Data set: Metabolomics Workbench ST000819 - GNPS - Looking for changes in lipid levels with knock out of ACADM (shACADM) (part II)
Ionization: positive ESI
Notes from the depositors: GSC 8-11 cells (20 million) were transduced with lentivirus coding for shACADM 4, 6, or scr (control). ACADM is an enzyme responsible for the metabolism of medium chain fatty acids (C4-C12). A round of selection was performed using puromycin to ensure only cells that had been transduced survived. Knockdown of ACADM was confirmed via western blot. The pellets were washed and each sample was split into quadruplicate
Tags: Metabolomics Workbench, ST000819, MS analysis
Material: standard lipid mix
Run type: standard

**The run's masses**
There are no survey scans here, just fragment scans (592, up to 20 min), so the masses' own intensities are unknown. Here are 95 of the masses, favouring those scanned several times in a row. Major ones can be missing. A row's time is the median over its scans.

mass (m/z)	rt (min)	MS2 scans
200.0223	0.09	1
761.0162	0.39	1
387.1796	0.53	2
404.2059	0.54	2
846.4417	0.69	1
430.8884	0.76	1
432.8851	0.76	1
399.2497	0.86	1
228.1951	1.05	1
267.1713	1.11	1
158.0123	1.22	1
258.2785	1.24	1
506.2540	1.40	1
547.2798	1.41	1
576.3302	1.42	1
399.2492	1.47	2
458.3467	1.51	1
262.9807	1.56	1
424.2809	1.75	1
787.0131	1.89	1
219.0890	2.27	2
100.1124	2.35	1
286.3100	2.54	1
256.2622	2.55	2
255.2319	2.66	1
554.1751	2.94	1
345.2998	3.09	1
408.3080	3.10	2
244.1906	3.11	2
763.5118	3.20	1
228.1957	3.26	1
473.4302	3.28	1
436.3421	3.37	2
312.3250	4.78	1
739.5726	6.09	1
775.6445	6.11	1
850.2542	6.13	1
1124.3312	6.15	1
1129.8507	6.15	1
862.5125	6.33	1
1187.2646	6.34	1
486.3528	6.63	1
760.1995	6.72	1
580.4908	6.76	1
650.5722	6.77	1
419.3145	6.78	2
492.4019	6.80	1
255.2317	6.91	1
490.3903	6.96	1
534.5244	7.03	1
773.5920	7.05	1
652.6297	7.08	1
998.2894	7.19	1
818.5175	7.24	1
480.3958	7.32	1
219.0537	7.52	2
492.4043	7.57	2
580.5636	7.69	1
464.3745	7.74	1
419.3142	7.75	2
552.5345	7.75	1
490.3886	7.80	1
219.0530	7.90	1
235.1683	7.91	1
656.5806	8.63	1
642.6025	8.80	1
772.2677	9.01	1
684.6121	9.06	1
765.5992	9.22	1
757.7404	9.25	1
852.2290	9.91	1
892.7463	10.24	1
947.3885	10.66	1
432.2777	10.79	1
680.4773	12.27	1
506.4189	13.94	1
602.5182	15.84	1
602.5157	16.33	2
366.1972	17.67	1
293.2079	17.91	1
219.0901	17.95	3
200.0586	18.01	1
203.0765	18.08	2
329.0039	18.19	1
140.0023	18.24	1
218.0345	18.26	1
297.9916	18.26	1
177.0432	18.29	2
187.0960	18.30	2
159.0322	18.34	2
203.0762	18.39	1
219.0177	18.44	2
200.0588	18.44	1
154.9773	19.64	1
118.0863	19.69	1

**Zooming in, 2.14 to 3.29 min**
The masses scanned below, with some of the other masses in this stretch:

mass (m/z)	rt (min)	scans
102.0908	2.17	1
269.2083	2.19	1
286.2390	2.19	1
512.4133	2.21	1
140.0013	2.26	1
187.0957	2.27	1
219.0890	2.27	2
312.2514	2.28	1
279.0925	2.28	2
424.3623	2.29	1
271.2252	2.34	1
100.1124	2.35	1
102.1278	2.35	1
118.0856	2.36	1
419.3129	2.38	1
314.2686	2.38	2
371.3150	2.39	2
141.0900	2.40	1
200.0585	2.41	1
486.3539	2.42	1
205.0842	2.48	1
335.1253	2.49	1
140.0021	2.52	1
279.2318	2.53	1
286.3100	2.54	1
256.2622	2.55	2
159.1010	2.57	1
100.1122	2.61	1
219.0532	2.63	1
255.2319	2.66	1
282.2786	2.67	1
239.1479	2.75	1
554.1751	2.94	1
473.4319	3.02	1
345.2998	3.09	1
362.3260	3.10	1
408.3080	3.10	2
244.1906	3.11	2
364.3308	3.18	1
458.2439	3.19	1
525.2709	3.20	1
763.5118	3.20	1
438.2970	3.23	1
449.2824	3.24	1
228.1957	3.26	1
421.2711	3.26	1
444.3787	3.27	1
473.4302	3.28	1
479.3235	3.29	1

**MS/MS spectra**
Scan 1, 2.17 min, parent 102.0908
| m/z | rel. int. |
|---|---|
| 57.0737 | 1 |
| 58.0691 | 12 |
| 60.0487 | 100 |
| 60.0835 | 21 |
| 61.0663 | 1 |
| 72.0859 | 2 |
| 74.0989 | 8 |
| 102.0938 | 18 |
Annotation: Tentative composition C5H12NO+. Much of the strong signal is not assigned to this ion.

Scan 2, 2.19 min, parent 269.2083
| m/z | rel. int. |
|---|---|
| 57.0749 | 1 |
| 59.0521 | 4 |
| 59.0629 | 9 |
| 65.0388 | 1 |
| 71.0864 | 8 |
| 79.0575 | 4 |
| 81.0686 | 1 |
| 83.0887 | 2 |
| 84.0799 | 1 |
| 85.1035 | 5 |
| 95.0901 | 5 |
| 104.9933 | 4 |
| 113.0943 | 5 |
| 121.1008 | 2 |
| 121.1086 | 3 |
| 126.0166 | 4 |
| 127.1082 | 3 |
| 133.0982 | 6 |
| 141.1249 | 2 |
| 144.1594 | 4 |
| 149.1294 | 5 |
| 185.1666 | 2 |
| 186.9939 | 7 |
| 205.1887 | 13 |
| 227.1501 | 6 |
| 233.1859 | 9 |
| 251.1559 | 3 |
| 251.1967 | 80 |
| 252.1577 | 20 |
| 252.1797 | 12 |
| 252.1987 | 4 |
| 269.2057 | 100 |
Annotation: Neutral losses: H2O to 251.1967, 2 H2O to 233.1859. Tentative formulas, best first: C14H30NaO3+ 0.16. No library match.

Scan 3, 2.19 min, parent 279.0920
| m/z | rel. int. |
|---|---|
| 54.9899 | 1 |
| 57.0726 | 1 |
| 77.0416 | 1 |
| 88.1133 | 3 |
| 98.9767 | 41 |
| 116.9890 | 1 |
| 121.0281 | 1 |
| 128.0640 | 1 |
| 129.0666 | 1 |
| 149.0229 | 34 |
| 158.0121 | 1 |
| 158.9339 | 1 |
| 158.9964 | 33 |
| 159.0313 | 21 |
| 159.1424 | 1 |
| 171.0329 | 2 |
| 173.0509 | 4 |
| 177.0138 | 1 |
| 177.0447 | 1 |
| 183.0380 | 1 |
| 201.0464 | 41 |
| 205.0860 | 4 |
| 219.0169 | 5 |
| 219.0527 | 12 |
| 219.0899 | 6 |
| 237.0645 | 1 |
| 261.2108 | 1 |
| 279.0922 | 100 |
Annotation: Likely metal adduct ion. Estimated probability 0.56.

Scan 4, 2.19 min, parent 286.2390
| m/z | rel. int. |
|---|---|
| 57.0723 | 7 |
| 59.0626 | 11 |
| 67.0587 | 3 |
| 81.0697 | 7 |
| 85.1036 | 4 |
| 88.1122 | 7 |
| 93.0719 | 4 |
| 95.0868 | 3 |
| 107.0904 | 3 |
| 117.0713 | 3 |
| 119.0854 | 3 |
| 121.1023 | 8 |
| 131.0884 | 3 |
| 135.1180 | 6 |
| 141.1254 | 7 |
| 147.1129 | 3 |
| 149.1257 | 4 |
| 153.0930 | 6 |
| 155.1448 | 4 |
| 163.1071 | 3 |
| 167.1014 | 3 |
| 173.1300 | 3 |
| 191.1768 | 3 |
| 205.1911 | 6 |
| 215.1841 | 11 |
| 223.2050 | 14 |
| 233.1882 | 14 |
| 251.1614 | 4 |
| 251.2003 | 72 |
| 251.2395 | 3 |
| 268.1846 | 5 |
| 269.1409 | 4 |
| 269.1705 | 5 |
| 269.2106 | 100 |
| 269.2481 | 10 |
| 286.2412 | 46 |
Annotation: Neutral losses: H2O + NH3 to 251.2003. Tentative formulas, best first: C16H32NO3+ 0.61. Top candidate: [M+H]+ of C16H31NO3. Assuming C16H32NO3+: fragments: 269.2106 C16H29O3+, 251.2003 C16H27O2+, 233.1882 C16H25O+, 223.2050 C15H27O+, 88.1122 C5H14N+, 81.0697 C6H9+. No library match.

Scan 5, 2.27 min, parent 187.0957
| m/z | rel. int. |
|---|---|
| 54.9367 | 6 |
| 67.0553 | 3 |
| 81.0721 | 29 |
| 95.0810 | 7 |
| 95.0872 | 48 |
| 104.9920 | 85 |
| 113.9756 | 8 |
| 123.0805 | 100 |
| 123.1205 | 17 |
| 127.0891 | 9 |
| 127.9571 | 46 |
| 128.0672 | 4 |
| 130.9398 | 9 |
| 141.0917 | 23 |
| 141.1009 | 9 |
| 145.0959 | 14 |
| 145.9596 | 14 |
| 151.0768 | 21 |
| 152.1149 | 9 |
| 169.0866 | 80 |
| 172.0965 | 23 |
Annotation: Neutral losses: CH2O2 + H2O to 123.0805. By mass alone: 123.0805 C8H11O+. No confident formula. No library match.

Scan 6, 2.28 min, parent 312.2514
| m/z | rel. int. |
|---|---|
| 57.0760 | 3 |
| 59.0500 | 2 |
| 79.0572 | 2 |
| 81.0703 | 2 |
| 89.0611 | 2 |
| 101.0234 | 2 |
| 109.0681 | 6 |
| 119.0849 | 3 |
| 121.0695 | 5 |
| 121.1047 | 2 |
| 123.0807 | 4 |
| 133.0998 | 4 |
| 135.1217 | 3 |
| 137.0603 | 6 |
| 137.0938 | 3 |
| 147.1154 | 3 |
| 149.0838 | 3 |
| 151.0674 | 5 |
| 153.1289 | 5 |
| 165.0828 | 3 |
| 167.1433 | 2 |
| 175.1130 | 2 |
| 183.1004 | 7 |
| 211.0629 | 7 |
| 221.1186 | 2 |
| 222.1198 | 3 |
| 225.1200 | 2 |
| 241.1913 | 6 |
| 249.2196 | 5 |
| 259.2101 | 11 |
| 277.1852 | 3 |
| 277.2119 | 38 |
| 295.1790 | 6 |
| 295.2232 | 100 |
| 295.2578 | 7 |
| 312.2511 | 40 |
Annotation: Neutral losses: NH3 to 295.2232. Tentative formulas, best first: C16H35NNaO3+ 0.09. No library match.

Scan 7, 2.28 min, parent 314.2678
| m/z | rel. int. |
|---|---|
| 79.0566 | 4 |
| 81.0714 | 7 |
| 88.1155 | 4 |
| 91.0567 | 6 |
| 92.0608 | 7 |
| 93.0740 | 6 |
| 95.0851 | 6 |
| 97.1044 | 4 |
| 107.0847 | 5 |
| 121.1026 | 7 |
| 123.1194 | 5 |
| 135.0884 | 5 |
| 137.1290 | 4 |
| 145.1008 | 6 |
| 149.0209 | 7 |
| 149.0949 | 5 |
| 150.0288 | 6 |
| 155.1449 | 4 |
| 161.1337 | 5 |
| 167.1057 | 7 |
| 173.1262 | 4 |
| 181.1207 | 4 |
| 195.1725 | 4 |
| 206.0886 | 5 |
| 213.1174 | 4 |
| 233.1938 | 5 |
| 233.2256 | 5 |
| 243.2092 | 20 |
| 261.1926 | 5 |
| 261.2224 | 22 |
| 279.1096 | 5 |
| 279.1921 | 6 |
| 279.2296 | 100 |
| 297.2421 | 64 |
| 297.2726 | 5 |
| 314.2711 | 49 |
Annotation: Tentative composition C18H36NO3+. This ion alone may not settle the call.

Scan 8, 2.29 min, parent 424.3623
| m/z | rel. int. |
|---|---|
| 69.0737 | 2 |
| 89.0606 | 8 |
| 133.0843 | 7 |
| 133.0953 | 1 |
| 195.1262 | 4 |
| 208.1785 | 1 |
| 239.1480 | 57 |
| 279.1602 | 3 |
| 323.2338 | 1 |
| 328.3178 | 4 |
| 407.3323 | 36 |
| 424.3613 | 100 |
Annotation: Tentative composition C22H50NO6+. This spectrum alone may not be enough to confirm it. Estimated probability 0.57.
Candidates for C22H46O6 [M+NH4]+, with the chance of each: Laureth-5, CCCCCCCCCCCCOCCOCCOCCOCCOCCO (0.13); CCCCCCCCCCC(C)OCCOCCOCCOCCOCCO (0.11); CCCCCCCCCC(CC)OCCOCCOCCOCCOCCO (0.05); not listed (0.71)
Assigned peaks: 239.1480 = C10H23O6+; 424.3613 = precursor

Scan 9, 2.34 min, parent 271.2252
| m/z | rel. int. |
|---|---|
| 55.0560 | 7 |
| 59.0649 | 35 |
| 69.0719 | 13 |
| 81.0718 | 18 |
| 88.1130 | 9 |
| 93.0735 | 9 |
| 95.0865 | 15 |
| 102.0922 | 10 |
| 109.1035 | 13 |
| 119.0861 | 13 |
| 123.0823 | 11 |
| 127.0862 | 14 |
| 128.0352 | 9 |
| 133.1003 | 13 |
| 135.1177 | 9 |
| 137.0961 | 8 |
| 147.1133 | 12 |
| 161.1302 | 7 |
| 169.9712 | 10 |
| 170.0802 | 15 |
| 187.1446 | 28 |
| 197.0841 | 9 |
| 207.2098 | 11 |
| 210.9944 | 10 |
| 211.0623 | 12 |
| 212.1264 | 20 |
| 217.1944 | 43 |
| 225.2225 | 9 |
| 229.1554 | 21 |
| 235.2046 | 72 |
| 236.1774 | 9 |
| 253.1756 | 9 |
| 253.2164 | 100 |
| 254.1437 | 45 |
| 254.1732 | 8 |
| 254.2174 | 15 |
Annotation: Neutral losses: 2 H2O to 235.2046, CH2O2 + H2O to 207.2098. No confident formula. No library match.

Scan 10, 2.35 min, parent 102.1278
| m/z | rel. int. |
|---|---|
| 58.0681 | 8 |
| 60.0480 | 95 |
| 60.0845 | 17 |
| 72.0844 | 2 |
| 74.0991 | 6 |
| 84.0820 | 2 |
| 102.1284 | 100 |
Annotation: Tentative composition C6H16N+. Much of the strong signal is not assigned to this ion.

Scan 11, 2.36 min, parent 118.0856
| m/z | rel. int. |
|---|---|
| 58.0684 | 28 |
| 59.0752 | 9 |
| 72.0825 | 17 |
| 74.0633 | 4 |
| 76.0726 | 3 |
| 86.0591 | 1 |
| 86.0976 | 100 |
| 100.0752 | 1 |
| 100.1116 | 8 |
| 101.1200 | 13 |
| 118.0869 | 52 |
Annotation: Composition C5H12NO2+; not identified further.

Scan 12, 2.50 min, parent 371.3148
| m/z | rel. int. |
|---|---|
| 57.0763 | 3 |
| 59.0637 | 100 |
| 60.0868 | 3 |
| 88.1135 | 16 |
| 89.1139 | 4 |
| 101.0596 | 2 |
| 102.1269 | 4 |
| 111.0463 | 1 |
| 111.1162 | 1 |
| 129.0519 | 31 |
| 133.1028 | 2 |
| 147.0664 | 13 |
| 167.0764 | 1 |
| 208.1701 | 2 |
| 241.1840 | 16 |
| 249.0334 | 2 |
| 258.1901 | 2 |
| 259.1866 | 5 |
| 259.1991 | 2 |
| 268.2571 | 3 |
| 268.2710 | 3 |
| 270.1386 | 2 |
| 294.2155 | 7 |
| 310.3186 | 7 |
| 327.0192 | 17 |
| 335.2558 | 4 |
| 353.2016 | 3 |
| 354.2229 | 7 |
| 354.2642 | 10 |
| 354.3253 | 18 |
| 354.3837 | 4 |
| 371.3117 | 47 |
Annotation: Tentative composition C22H43O4+. This spectrum alone may not be enough to confirm it.

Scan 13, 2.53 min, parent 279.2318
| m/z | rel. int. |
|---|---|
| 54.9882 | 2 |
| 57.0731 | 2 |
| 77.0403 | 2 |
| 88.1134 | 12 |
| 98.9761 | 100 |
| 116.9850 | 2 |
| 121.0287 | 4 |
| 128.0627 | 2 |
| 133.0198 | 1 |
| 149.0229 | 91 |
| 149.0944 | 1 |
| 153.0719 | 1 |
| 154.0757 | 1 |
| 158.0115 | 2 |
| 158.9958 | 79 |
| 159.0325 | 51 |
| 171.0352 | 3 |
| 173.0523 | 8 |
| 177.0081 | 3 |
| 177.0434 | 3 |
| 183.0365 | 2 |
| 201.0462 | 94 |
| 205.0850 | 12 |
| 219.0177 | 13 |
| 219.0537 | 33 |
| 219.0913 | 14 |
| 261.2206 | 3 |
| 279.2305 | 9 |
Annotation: Tentative composition C18H31O2+. May be an in-source fragment. Much of the strong signal is not assigned to this ion.

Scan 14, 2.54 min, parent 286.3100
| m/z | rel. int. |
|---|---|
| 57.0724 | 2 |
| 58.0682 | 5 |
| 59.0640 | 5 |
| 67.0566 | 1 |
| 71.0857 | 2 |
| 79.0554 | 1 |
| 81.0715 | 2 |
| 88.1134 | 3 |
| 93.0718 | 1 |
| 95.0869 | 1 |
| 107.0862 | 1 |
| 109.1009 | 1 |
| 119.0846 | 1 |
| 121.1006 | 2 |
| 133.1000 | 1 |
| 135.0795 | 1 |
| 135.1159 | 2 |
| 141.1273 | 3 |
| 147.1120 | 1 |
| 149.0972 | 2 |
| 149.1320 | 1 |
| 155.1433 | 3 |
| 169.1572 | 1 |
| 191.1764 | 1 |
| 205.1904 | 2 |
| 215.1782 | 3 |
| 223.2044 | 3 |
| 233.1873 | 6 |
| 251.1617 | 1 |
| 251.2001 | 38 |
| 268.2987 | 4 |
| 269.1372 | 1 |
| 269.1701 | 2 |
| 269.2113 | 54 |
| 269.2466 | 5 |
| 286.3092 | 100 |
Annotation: No confident formula. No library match.

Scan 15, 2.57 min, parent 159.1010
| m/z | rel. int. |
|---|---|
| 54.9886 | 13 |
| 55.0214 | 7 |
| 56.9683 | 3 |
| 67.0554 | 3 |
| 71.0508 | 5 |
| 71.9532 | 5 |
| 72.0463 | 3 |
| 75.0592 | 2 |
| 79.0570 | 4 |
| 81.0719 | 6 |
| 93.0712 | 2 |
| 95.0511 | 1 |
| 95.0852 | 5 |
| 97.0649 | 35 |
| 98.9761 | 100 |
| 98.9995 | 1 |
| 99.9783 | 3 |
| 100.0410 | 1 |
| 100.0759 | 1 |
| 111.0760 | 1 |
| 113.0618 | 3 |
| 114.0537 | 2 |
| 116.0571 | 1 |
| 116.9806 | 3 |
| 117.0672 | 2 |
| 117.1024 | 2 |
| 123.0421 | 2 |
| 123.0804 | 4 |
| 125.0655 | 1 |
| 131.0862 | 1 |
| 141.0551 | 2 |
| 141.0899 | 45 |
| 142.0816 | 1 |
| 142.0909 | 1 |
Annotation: C8H15O3+; most likely C8H14O3 as [M+H]+. No structure assigned. Much of the strong signal is not assigned to this ion.

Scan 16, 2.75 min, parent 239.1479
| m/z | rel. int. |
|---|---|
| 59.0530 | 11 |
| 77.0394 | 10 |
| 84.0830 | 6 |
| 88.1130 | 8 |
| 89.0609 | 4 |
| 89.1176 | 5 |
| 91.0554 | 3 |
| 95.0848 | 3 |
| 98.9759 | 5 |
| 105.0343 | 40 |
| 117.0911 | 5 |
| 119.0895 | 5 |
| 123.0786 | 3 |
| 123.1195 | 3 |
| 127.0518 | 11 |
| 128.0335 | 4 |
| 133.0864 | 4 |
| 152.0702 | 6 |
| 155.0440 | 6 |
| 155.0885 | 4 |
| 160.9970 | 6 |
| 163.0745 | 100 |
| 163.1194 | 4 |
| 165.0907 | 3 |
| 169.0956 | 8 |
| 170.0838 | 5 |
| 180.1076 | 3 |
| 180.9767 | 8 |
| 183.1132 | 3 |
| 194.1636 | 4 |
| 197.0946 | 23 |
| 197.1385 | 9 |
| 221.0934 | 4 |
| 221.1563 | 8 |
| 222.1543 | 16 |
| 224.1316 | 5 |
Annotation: By mass alone: 117.0911 C6H13O2+. No confident formula. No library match.

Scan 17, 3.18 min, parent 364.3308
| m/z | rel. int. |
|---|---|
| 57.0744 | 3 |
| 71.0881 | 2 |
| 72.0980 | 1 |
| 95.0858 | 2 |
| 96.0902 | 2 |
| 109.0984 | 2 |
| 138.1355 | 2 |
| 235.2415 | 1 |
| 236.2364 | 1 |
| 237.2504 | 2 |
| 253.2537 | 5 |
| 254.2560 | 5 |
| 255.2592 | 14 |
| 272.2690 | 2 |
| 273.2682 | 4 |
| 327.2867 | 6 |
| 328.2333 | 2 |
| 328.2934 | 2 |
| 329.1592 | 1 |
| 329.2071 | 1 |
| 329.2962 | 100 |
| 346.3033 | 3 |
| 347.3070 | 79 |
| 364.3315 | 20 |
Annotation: Tentative formulas, best first: C22H42N3O+ 0.93. Top candidate: [M+H]+ of C22H41N3O. Assuming C22H42N3O+: fragments: 347.3070 C22H39N2O+, 329.2962 C22H37N2+. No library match.

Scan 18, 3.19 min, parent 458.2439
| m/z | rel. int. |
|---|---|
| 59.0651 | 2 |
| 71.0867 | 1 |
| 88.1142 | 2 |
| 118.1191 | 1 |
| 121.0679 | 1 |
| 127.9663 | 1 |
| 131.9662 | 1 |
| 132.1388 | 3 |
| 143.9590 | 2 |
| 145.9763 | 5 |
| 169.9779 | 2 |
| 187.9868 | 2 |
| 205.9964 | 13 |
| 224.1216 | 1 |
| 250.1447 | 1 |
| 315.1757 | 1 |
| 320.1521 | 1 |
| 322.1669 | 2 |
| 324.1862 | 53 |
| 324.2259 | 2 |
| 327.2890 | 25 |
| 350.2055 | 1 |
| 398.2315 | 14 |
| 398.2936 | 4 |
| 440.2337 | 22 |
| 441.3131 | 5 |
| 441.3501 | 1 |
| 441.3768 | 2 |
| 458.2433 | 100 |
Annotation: Neutral losses: H2O to 440.2337. By mass alone: 132.1388 C7H18NO+. No confident formula. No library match.

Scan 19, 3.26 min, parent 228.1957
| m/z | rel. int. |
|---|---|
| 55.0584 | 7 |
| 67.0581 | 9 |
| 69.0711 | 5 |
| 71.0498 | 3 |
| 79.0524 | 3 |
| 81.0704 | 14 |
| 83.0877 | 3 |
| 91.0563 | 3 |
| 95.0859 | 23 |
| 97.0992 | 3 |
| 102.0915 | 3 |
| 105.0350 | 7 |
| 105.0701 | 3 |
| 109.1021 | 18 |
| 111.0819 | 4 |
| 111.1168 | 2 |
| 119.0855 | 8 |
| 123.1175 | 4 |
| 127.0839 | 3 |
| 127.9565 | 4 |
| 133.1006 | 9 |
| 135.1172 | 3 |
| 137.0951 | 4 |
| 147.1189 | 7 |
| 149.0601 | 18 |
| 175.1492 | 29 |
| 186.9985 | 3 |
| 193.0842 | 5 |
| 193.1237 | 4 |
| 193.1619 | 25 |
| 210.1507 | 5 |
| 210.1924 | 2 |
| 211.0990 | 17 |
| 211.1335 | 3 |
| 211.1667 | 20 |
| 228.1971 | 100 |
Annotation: By mass alone: 123.1175 C9H15+, 111.1168 C8H15+, 102.0915 C5H12NO+, 95.0859 C7H11+, 81.0704 C6H9+, 71.0498 C4H7O+. No confident formula. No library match.

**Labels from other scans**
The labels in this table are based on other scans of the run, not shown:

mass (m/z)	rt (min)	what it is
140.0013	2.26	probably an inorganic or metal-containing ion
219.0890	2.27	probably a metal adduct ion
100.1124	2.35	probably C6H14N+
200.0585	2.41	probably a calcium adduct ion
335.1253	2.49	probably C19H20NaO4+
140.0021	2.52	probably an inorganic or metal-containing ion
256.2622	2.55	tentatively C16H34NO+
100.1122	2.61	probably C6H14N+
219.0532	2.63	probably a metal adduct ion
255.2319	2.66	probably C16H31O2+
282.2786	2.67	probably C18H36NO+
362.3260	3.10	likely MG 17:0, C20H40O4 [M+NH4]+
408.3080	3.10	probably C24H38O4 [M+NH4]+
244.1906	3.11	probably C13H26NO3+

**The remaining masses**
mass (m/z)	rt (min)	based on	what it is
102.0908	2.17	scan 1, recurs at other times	tentatively C5H12NO+ (the spectrum may be mixed) (perhaps background, or a peak's tail)
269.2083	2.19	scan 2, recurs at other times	no label (perhaps background, or a peak's tail)
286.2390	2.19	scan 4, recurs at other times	no label (perhaps background, or a peak's tail)
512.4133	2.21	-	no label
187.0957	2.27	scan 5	no label
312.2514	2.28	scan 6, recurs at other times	no label (perhaps background, or a peak's tail)
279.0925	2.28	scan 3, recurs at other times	probably a metal adduct ion (perhaps background, or a peak's tail)
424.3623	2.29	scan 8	tentatively C22H50NO6+
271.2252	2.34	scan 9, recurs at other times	no label (perhaps background, or a peak's tail)
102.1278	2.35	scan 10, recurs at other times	tentatively C6H16N+ (the spectrum may be mixed) (perhaps background, or a peak's tail)
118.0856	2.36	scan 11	probably C5H12NO2+
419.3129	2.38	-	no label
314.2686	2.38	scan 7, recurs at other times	tentatively C18H36NO3+ (perhaps background, or a peak's tail)
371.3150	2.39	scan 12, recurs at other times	tentatively C22H43O4+ (perhaps background, or a peak's tail)
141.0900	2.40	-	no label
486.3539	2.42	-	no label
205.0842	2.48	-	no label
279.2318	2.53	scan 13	tentatively C18H31O2+ (the spectrum may be mixed)
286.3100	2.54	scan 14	no label
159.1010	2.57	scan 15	probably C8H14O3 [M+H]+ (the spectrum may be mixed)
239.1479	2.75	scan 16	no label
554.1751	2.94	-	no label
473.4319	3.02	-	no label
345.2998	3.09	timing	probably [M+H]+ of the molecule that gives 362.3260 (likely MG 17:0)
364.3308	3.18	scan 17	no label
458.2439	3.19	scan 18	no label
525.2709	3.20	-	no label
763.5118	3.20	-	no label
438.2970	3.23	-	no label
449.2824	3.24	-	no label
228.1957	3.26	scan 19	no label
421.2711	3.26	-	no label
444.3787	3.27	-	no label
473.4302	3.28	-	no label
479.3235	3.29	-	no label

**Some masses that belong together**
- At 3.10 min, 2 masses probably come from one molecule, likely MG 17:0 (C20H40O4): 362.3260 [M+NH4]+ and 345.2998 [M+H]+.